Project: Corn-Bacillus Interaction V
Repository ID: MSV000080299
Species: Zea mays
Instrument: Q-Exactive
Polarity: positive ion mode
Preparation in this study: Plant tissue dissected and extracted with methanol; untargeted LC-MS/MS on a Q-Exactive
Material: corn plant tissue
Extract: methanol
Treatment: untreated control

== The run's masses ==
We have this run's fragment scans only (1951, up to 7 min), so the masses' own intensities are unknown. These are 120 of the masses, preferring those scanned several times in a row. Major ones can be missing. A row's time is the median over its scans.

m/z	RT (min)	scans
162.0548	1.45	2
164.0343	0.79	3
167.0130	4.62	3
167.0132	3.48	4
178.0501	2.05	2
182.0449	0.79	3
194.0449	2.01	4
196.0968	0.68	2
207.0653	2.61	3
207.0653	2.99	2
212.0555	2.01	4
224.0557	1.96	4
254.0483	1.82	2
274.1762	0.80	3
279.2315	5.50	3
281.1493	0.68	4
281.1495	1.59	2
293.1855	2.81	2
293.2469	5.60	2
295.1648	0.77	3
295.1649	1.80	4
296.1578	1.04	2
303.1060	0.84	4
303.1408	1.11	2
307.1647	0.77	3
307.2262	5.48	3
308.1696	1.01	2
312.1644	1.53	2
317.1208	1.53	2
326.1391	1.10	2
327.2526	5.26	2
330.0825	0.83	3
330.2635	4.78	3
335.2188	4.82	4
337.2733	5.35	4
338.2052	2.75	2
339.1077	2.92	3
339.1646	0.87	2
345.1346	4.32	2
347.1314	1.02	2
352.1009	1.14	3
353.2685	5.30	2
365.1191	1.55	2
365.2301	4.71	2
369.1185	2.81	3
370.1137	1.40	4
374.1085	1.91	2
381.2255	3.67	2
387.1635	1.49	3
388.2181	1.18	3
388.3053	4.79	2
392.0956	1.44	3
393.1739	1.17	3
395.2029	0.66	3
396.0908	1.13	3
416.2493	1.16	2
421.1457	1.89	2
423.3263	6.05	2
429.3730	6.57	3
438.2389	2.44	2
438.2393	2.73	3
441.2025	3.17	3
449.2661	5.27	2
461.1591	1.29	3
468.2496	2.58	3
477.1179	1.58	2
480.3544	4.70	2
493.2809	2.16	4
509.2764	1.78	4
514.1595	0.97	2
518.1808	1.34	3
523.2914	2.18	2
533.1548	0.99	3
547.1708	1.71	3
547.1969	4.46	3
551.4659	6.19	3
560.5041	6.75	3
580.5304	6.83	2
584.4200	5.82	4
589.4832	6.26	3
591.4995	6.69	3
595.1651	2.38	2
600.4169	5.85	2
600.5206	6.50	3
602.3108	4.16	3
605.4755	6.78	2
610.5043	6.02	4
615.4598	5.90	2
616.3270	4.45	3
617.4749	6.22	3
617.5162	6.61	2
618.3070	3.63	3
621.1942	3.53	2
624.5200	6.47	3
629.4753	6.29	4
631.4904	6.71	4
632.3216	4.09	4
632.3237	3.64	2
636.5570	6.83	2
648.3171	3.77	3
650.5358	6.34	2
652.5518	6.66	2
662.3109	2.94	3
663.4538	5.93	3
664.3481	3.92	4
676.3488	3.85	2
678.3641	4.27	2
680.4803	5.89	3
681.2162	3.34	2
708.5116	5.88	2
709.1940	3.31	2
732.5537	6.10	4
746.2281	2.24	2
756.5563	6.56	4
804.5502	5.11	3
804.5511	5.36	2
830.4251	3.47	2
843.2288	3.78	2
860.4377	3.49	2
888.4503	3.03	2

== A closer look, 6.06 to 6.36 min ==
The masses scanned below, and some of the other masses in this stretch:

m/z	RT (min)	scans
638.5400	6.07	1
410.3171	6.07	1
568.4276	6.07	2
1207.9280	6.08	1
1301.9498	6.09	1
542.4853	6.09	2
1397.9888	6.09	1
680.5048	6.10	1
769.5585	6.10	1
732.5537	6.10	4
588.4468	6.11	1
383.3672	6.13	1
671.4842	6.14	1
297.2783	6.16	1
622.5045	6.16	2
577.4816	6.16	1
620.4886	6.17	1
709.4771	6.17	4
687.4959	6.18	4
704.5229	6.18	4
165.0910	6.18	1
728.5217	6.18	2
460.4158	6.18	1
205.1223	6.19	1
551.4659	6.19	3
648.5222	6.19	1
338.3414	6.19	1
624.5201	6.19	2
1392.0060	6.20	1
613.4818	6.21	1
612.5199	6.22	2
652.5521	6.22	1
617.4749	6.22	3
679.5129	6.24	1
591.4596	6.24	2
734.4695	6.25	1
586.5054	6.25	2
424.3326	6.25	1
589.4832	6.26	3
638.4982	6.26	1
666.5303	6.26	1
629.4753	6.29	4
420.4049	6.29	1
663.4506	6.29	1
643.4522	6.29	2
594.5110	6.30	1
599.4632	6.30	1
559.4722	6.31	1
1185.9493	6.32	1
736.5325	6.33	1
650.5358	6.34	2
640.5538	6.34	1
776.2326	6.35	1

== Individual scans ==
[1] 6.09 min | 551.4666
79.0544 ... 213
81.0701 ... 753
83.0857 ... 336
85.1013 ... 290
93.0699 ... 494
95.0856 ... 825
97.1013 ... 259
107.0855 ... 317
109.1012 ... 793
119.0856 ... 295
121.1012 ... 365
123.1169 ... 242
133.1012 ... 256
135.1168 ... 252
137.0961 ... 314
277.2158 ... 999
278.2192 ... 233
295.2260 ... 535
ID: Ion formula probably C34H63O5+. Confidence 0.68.
Peaks: 79.0544 C6H7+; 81.0701 C6H9+; 83.0857 C6H11+; 85.1013 C6H13+; 93.0699 C7H9+; 95.0856 C7H11+; 97.1013 C7H13+; 107.0855 C8H11+; 109.1012 C8H13+; 119.0856 C9H11+; 121.1012 C9H13+; 123.1169 C9H15+; 133.1012 C10H13+; 135.1168 C10H15+; 137.0961 C9H13O+; 277.2158 C18H29O2+; 295.2260 C18H31O3+

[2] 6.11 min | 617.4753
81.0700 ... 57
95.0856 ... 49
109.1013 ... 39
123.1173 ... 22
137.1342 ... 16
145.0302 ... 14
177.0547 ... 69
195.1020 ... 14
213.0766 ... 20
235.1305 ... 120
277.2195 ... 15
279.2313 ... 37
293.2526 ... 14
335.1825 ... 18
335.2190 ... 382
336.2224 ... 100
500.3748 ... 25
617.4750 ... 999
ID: Ion formula probably C36H66NaO6+. Confidence 0.56.
Peaks: 81.0700 C6H9+; 95.0856 C7H11+; 109.1013 C8H13+; 123.1173 C9H15+; 177.0547 C10H9O3+; 213.0766 C10H13O5+; 235.1305 C12H20NaO3+; 335.1825 C17H28NaO5+; 335.2190 C18H32NaO4+; 617.4750 precursor

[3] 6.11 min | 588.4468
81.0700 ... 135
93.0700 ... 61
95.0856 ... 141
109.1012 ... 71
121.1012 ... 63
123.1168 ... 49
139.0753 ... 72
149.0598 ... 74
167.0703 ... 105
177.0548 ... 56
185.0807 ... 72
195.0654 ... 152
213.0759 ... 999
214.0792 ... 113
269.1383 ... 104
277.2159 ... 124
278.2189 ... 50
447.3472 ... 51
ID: C32H62NO8+; most likely C32H58O8 as [M+NH4]+. No structure assigned. Confidence 0.83.
Peaks: 81.0700 C6H9+; 93.0700 C7H9+; 95.0856 C7H11+; 109.1012 C8H13+; 121.1012 C9H13+; 123.1168 C9H15+; 139.0753 C8H11O2+; 149.0598 C9H9O2+; 167.0703 C9H11O3+; 177.0548 C10H9O3+; 185.0807 C9H13O4+; 195.0654 C10H11O4+; 213.0759 C10H13O5+; 269.1383 C14H21O5+; 277.2159 C18H29O2+
Chance of each structure for C32H58O8 [M+NH4]+: tris(2-ethylhexyl) 2-acetyloxypropane-1,2,3-tricarboxylate, CCCCC(CC)COC(=O)CC(CC(=O)OCC(CC)CCCC)(OC(C)=O)C(=O)OCC(CC)CCCC (0.27); other (0.73)

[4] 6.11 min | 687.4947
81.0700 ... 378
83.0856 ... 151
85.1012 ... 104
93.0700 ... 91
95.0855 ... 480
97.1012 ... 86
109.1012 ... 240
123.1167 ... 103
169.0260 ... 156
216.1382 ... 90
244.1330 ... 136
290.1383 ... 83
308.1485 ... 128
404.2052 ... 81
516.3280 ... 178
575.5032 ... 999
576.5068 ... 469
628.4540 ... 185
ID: C38H72O8P+; most likely C38H71O8P as [M+H]+. No structure assigned. Confidence 0.81. Likely class: Glycerophospholipids.
Peaks: 81.0700 C6H9+; 83.0856 C6H11+; 85.1012 C6H13+; 93.0700 C7H9+; 95.0855 C7H11+; 97.1012 C7H13+; 109.1012 C8H13+; 123.1167 C9H15+; 169.0260 C4H10O5P+; 575.5032 C37H67O4+
Chance of each structure for C38H71O8P [M+H]+: CCCCCC=CCC=CCCCCCCCC(=O)OC(COC(=O)CCCCCCCCCCCCCCC)COP(=O)(O)OC (0.21); CCCCCCCC=CCCCCCCCC(=O)OCC(COP(=O)(O)OC)OC(=O)CCCCCCCC=CCCCCCCC (0.05); other (0.74)

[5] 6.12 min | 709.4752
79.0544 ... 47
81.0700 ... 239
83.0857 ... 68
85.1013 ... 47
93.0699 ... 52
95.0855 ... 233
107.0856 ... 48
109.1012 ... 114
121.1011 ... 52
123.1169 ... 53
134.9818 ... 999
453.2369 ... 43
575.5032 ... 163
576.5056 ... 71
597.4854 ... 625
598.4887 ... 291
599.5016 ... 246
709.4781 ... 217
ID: C38H71NaO8P+; most likely C38H71O8P as [M+Na]+. No structure assigned. Confidence 0.94. Likely class: Glycerophospholipids.
Peaks: 79.0544 C6H7+; 81.0700 C6H9+; 83.0857 C6H11+; 85.1013 C6H13+; 93.0699 C7H9+; 95.0855 C7H11+; 107.0856 C8H11+; 109.1012 C8H13+; 121.1011 C9H13+; 123.1169 C9H15+; 134.9818 CH5NaO4P+; 453.2369 C22H39NaO6P+; 599.5016 C37H68NaO4+; 709.4781 precursor

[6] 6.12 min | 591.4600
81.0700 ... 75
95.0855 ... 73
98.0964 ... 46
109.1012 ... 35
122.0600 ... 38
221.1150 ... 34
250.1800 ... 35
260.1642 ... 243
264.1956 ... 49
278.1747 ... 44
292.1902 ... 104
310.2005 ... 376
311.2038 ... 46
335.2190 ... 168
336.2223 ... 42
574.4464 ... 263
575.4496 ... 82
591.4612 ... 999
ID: Ion formula probably C36H63O6+. This scan alone may not settle the call.

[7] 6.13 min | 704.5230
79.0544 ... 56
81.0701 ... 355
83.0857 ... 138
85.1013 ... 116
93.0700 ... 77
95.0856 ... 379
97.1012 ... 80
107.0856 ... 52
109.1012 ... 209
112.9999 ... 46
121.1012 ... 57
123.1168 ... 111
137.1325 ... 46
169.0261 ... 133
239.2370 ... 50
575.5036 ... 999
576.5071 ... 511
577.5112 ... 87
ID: C38H75NO8P+; most likely C38H71O8P as [M+NH4]+. No structure assigned. Confidence 0.97.
Peaks: 79.0544 C6H7+; 81.0701 C6H9+; 83.0857 C6H11+; 85.1013 C6H13+; 93.0700 C7H9+; 95.0856 C7H11+; 97.1012 C7H13+; 107.0856 C8H11+; 109.1012 C8H13+; 112.9999 CH6O4P+; 121.1012 C9H13+; 123.1168 C9H15+; 137.1325 C10H17+; 169.0261 C4H10O5P+; 239.2370 C16H31O+; 575.5036 C37H67O4+

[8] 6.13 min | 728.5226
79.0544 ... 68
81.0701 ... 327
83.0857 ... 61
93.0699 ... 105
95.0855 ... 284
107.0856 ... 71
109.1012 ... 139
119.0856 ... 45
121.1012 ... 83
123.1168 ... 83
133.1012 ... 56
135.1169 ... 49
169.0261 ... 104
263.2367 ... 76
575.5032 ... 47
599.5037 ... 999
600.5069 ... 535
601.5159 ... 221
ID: Ion formula probably C40H75NO8P+. Confidence 0.79.
Peaks: 79.0544 C6H7+; 81.0701 C6H9+; 83.0857 C6H11+; 93.0699 C7H9+; 95.0855 C7H11+; 107.0856 C8H11+; 109.1012 C8H13+; 119.0856 C9H11+; 121.1012 C9H13+; 123.1168 C9H15+; 133.1012 C10H13+; 135.1169 C10H15+; 169.0261 C4H10O5P+; 263.2367 C18H31O+; 575.5032 C37H67O4+; 599.5037 C39H67O4+; 601.5159 C39H69O4+

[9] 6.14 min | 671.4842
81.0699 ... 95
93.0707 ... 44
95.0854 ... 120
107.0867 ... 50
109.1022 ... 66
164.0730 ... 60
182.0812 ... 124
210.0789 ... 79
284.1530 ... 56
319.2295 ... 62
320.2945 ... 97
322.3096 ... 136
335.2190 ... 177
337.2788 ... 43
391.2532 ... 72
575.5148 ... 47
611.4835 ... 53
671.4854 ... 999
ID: Small ions: 95.0854 C7H11+, 93.0707 C7H9+, 81.0699 C6H9+. No confident formula. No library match.

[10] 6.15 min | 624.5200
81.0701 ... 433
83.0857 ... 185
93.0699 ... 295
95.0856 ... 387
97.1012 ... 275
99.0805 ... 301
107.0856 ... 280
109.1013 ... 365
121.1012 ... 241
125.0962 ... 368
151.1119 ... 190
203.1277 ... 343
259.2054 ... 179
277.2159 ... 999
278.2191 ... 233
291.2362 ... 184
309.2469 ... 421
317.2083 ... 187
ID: Ion formula probably C37H70NO6+. Confidence 0.74.
Peaks: 81.0701 C6H9+; 83.0857 C6H11+; 93.0699 C7H9+; 95.0856 C7H11+; 97.1012 C7H13+; 99.0805 C6H11O+; 107.0856 C8H11+; 109.1013 C8H13+; 121.1012 C9H13+; 125.0962 C8H13O+; 151.1119 C10H15O+; 203.1277 C10H19O4+; 259.2054 C18H27O+; 277.2159 C18H29O2+; 309.2469 C22H31N+•

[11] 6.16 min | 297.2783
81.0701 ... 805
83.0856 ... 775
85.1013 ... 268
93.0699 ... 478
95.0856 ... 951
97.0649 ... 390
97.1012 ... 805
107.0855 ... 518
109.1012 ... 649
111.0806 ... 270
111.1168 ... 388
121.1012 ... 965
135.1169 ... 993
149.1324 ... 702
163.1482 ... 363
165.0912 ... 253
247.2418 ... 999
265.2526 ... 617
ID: C19H37O2+; most likely C19H36O2 as [M+H]+. No structure assigned. Confidence 0.84.
Peaks: 81.0701 C6H9+; 83.0856 C6H11+; 85.1013 C6H13+; 93.0699 C7H9+; 95.0856 C7H11+; 97.0649 C6H9O+; 97.1012 C7H13+; 107.0855 C8H11+; 109.1012 C8H13+; 111.0806 C7H11O+; 111.1168 C8H15+; 121.1012 C9H13+; 135.1169 C10H15+; 149.1324 C11H17+; 163.1482 C12H19+; 247.2418 C18H31+; 265.2526 C18H33O+

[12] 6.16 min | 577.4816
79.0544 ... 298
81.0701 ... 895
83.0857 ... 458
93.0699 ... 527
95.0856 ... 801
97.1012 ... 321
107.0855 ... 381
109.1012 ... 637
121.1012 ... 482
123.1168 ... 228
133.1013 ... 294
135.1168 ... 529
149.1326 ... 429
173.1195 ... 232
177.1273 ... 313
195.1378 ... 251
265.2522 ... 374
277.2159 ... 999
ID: Ion formula probably C36H65O5+. This scan alone may not settle the call. Confidence 0.85.
Peaks: 79.0544 C6H7+; 81.0701 C6H9+; 83.0857 C6H11+; 93.0699 C7H9+; 95.0856 C7H11+; 97.1012 C7H13+; 107.0855 C8H11+; 109.1012 C8H13+; 121.1012 C9H13+; 123.1168 C9H15+; 133.1013 C10H13+; 135.1168 C10H15+; 149.1326 C11H17+; 177.1273 C12H17O+; 195.1378 C12H19O2+; 265.2522 C18H33O+; 277.2159 C18H29O2+

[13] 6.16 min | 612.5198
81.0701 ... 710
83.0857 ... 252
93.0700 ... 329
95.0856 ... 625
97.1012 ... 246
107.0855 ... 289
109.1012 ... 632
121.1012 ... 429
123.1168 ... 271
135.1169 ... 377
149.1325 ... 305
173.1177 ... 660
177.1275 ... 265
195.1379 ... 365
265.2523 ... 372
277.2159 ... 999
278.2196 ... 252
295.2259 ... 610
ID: Ion formula probably C36H70NO6+. Confidence 0.65.
Peaks: 81.0701 C6H9+; 83.0857 C6H11+; 93.0700 C7H9+; 95.0856 C7H11+; 97.1012 C7H13+; 107.0855 C8H11+; 109.1012 C8H13+; 121.1012 C9H13+; 123.1168 C9H15+; 135.1169 C10H15+; 149.1325 C11H17+; 173.1177 C9H17O3+; 177.1275 C12H17O+; 195.1379 C12H19O2+; 265.2523 C18H33O+; 277.2159 C18H29O2+; 295.2259 C18H31O3+

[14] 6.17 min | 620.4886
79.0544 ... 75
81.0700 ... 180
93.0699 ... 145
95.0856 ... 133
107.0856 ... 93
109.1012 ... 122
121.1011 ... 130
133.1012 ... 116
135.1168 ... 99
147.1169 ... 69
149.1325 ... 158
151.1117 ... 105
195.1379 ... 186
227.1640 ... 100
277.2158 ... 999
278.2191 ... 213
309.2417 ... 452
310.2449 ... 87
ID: Formula candidates: C37H66NO6+ 0.62. Under C37H66NO6+: peaks explained: 309.2417 C19H33O3+, 277.2158 C18H29O2+, 227.1640 C13H23O3+, 195.1379 C12H19O2+, 151.1117 C10H15O+, 149.1325 C11H17+, 147.1169 C11H15+, 135.1168 C10H15+, 133.1012 C10H13+, 121.1011 C9H13+, 109.1012 C8H13+, 107.0856 C8H11+, 95.0856 C7H11+, 93.0699 C7H9+, 81.0700 C6H9+, 79.0544 C6H7+. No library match.

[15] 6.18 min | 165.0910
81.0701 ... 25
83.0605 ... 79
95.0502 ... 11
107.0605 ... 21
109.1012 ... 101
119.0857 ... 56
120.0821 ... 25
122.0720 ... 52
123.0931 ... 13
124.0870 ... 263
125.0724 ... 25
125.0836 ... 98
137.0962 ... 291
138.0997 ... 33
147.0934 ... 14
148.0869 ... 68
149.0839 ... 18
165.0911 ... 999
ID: [M+H]+ of C10H12O2, probably Duroquinone, CC1=C(C)C(=O)C(C)=C(C)C1=O.

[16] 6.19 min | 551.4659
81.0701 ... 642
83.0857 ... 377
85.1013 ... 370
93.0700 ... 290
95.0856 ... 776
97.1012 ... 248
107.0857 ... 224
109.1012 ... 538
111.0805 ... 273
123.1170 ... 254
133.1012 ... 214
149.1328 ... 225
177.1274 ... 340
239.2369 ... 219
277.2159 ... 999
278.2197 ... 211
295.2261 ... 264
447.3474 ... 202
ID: Ion formula probably C34H63O5+. Confidence 0.68.
Peaks: 81.0701 C6H9+; 83.0857 C6H11+; 85.1013 C6H13+; 93.0700 C7H9+; 95.0856 C7H11+; 97.1012 C7H13+; 107.0857 C8H11+; 109.1012 C8H13+; 111.0805 C7H11O+; 123.1170 C9H15+; 133.1012 C10H13+; 149.1328 C11H17+; 177.1274 C12H17O+; 239.2369 C16H31O+; 277.2159 C18H29O2+; 295.2261 C18H31O3+

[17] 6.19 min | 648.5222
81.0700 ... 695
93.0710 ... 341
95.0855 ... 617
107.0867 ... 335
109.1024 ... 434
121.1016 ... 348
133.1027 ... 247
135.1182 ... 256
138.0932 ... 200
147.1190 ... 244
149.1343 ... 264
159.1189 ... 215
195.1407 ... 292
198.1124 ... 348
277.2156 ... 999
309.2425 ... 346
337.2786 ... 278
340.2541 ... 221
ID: Ion formula C39H70NO6+; adduct and structure open. This scan alone may not settle the call.

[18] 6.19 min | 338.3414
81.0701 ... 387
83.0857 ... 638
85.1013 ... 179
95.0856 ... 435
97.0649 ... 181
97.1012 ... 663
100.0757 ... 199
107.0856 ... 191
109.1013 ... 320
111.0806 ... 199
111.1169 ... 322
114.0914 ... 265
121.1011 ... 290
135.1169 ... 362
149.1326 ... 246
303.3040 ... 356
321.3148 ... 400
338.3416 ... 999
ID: C22H44NO+; most likely C22H43NO as [M+H]+. No structure assigned. Confidence 0.98. Likely class: Fatty Acyls.
Peaks: 81.0701 C6H9+; 83.0857 C6H11+; 85.1013 C6H13+; 95.0856 C7H11+; 97.0649 C6H9O+; 97.1012 C7H13+; 100.0757 C5H10NO+; 107.0856 C8H11+; 109.1013 C8H13+; 111.0806 C7H11O+; 111.1169 C8H15+; 114.0914 C6H12NO+; 121.1011 C9H13+; 135.1169 C10H15+; 149.1326 C11H17+; 303.3040 C22H39+; 321.3148 C22H41O+; 338.3416 precursor

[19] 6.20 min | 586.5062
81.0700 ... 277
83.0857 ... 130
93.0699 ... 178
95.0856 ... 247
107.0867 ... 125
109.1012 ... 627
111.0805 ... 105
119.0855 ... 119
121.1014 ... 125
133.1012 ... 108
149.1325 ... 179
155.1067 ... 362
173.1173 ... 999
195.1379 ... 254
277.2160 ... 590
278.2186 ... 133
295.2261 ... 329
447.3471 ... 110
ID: Ion formula probably C34H68NO6+. Confidence 0.59.
Peaks: 81.0700 C6H9+; 83.0857 C6H11+; 93.0699 C7H9+; 95.0856 C7H11+; 109.1012 C8H13+; 111.0805 C7H11O+; 119.0855 C9H11+; 121.1014 C9H13+; 133.1012 C10H13+; 149.1325 C11H17+; 155.1067 C9H15O2+; 173.1173 C9H17O3+; 195.1379 C12H19O2+; 277.2160 C18H29O2+; 295.2261 C18H31O3+

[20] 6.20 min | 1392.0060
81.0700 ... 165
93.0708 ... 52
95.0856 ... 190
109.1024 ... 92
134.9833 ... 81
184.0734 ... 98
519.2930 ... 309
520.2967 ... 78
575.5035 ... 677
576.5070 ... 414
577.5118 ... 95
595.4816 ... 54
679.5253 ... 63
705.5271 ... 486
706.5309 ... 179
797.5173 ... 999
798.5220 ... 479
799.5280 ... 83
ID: Small ions: 95.0856 C7H11+, 93.0708 C7H9+, 81.0700 C6H9+. No confident formula. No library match.

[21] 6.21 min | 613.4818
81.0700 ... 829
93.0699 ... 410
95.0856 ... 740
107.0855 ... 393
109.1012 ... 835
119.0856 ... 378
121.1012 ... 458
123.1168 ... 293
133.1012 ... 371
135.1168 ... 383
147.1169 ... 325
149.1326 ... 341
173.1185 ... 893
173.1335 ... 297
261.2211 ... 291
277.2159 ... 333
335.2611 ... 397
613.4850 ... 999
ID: Ion formula probably C39H65O5+. Confidence 0.72.
Peaks: 81.0700 C6H9+; 93.0699 C7H9+; 95.0856 C7H11+; 107.0855 C8H11+; 109.1012 C8H13+; 119.0856 C9H11+; 121.1012 C9H13+; 123.1168 C9H15+; 133.1012 C10H13+; 135.1168 C10H15+; 147.1169 C11H15+; 149.1326 C11H17+; 173.1335 C13H17+; 261.2211 C18H29O+; 277.2159 C18H29O2+; 613.4850 precursor

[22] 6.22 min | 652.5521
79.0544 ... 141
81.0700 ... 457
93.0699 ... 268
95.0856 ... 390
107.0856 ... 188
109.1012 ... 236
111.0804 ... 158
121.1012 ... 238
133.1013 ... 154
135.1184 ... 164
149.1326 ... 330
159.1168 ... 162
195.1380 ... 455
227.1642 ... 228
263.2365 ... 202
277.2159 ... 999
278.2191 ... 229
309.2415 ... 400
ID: Formula candidates: C39H74NO6+ 0.58. The first would be C39H70O6 as [M+NH4]+. Under C39H74NO6+: fragment formulas: 309.2415 C19H33O3+, 277.2159 C18H29O2+, 263.2365 C18H31O+, 227.1642 C13H23O3+, 195.1380 C12H19O2+, 159.1168 C12H15+, 149.1326 C11H17+, 133.1013 C10H13+, 121.1012 C9H13+, 111.0804 C7H11O+, 109.1012 C8H13+, 107.0856 C8H11+, 95.0856 C7H11+, 93.0699 C7H9+, 81.0700 C6H9+, 79.0544 C6H7+. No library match.

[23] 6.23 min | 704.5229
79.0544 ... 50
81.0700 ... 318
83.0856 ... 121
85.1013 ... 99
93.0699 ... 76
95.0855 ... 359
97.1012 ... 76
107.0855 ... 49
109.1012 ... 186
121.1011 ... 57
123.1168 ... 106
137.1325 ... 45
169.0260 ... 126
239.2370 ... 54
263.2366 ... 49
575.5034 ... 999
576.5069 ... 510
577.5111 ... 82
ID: C38H75NO8P+; most likely C38H71O8P as [M+NH4]+. No structure assigned. Confidence 0.97. Likely class: Glycerophospholipids.
Peaks: 79.0544 C6H7+; 81.0700 C6H9+; 83.0856 C6H11+; 85.1013 C6H13+; 93.0699 C7H9+; 95.0855 C7H11+; 97.1012 C7H13+; 107.0855 C8H11+; 109.1012 C8H13+; 121.1011 C9H13+; 123.1168 C9H15+; 137.1325 C10H17+; 169.0260 C4H10O5P+; 239.2370 C16H31O+; 263.2366 C18H31O+; 575.5034 C37H67O4+

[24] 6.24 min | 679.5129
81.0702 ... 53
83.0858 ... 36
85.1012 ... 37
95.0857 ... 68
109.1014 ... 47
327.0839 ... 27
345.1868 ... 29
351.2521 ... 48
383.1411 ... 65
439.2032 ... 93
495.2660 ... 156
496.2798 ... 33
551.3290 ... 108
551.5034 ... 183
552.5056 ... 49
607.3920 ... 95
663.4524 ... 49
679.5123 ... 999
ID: Ion formula probably C38H72NaO8+. Another ion of the same compound would help confirm this.

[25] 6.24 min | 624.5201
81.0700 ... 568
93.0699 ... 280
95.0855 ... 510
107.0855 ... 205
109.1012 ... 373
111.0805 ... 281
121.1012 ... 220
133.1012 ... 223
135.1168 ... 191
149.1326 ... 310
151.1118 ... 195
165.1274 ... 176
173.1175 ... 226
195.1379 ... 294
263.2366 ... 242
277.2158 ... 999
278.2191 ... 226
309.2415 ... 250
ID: C37H70NO6+; most likely C37H66O6 as [M+NH4]+. No structure assigned. Confidence 0.81.
Peaks: 81.0700 C6H9+; 93.0699 C7H9+; 95.0855 C7H11+; 107.0855 C8H11+; 109.1012 C8H13+; 111.0805 C7H11O+; 121.1012 C9H13+; 133.1012 C10H13+; 135.1168 C10H15+; 149.1326 C11H17+; 151.1118 C10H15O+; 165.1274 C11H17O+; 173.1175 C9H17O3+; 195.1379 C12H19O2+; 263.2366 C18H31O+; 277.2158 C18H29O2+; 309.2415 C19H33O3+

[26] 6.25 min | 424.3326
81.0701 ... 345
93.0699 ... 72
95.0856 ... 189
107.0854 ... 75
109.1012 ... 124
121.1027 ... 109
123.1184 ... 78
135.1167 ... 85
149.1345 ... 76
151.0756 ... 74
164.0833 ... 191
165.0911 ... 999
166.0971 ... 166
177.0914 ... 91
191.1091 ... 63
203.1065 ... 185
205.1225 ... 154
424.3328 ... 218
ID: Small ions: 135.1167 C10H15+, 109.1012 C8H13+, 107.0854 C8H11+, 95.0856 C7H11+, 93.0699 C7H9+, 81.0701 C6H9+. No confident formula. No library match.

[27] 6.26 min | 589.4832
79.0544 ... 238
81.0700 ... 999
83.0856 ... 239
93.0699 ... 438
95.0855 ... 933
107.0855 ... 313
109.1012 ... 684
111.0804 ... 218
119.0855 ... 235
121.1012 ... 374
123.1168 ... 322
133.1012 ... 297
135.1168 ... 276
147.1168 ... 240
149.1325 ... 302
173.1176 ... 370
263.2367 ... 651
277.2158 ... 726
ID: Appears at about the same time as scan 25, and the two masses fit one molecule, C37H66O6, as [M+NH4]+ there and [M+H-H2O]+ here. From this scan alone: Formula candidates: C37H65O5+ 0.70. Under C37H65O5+: peaks explained: 277.2158 C18H29O2+, 263.2367 C18H31O+, 173.1176 C9H17O3+, 149.1325 C11H17+, 147.1168 C11H15+, 135.1168 C10H15+, 133.1012 C10H13+, 123.1168 C9H15+, 121.1012 C9H13+, 119.0855 C9H11+, 111.0804 C7H11O+, 109.1012 C8H13+, 107.0855 C8H11+, 95.0855 C7H11+, 93.0699 C7H9+, 83.0856 C6H11+, 81.0700 C6H9+, 79.0544 C6H7+. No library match.

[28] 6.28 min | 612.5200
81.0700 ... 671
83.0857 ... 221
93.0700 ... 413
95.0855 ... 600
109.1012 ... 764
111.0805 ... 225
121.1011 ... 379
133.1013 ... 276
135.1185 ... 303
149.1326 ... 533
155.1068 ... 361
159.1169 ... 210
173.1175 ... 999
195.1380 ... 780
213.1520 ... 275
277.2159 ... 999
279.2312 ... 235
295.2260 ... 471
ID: Ion formula probably C36H70NO6+. Confidence 0.65.
Peaks: 81.0700 C6H9+; 83.0857 C6H11+; 93.0700 C7H9+; 95.0855 C7H11+; 109.1012 C8H13+; 111.0805 C7H11O+; 121.1011 C9H13+; 133.1013 C10H13+; 149.1326 C11H17+; 155.1068 C9H15O2+; 159.1169 C12H15+; 173.1175 C9H17O3+; 195.1380 C12H19O2+; 213.1520 C15H19N+•; 277.2159 C18H29O2+; 279.2312 C18H31O2+; 295.2260 C18H31O3+

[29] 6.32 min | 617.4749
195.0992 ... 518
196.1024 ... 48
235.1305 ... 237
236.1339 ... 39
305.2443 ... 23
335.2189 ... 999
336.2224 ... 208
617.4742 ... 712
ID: Ion formula probably C36H66NaO6+. Another ion of the same compound would help confirm this. Confidence 0.69.
Peaks: 195.0992 C9H16NaO3+; 235.1305 C12H20NaO3+; 335.2189 C18H32NaO4+; 617.4742 precursor

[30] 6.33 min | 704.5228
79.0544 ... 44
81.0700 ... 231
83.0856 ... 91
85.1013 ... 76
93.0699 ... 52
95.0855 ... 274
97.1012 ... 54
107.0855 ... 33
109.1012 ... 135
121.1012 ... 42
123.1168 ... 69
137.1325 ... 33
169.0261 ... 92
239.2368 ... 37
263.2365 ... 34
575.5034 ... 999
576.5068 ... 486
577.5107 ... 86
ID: C38H75NO8P+; most likely C38H71O8P as [M+NH4]+. No structure assigned. Confidence 0.97.
Peaks: 79.0544 C6H7+; 81.0700 C6H9+; 83.0856 C6H11+; 85.1013 C6H13+; 93.0699 C7H9+; 95.0855 C7H11+; 97.1012 C7H13+; 109.1012 C8H13+; 121.1012 C9H13+; 123.1168 C9H15+; 169.0261 C4H10O5P+; 575.5034 C37H67O4+

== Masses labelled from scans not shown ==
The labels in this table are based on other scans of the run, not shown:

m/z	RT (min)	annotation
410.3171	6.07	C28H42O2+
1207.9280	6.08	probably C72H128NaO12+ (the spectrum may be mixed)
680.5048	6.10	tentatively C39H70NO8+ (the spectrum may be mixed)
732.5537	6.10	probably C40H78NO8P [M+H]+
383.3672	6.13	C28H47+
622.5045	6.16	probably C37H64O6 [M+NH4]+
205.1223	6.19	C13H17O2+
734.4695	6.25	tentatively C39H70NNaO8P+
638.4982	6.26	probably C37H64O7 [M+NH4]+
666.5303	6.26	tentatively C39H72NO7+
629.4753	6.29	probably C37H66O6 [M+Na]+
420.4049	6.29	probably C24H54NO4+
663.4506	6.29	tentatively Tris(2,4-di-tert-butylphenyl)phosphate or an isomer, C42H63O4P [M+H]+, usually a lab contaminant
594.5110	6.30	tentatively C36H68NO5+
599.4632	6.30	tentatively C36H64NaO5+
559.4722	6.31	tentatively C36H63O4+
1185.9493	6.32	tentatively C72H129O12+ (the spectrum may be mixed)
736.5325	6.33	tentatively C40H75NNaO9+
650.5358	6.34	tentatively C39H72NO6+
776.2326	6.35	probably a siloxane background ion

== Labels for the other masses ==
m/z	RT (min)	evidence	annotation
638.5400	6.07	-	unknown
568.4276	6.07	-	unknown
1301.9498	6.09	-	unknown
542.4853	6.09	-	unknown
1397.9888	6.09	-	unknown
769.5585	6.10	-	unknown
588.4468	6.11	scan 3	probably C32H58O8 [M+NH4]+
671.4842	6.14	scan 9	unknown
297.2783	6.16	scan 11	probably C19H36O2 [M+H]+
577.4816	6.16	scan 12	tentatively C36H65O5+
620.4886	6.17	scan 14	unknown
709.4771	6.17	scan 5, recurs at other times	probably C38H71O8P [M+Na]+ (perhaps background, or a peak's tail)
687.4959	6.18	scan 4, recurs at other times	probably C38H71O8P [M+H]+ (perhaps background, or a peak's tail)
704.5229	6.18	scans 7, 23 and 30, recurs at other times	probably C38H71O8P [M+NH4]+ (perhaps background, or a peak's tail)
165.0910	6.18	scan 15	likely Duroquinone, C10H12O2 [M+H]+
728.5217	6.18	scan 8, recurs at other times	tentatively C40H75NO8P+ (perhaps background, or a peak's tail)
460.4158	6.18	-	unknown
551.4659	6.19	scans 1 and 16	tentatively C34H63O5+
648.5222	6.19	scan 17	probably C39H70NO6+
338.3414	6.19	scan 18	probably C22H43NO [M+H]+
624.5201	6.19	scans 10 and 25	probably C37H66O6 [M+NH4]+
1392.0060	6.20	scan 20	unknown
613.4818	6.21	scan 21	tentatively C39H65O5+
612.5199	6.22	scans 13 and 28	tentatively C36H70NO6+
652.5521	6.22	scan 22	unknown
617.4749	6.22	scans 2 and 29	tentatively C36H66NaO6+
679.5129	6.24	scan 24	tentatively C38H72NaO8+
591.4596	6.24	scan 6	tentatively C36H63O6+
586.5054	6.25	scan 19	tentatively C34H68NO6+
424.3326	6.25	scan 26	unknown
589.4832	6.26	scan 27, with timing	probably [M+H-H2O]+ of the molecule that gives 624.5201 (C37H66O6)
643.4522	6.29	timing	probably [M+Na]+ of the molecule that gives 638.4982 (C37H64O7)
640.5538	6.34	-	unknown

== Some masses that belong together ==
- At 6.19 min, 2 masses probably come from one molecule, C37H66O6: 624.5201 [M+NH4]+ and 589.4832 [M+H-H2O]+.
- At 6.26 min, 2 masses probably come from one molecule, C37H64O7: 638.4982 [M+NH4]+ and 643.4522 [M+Na]+.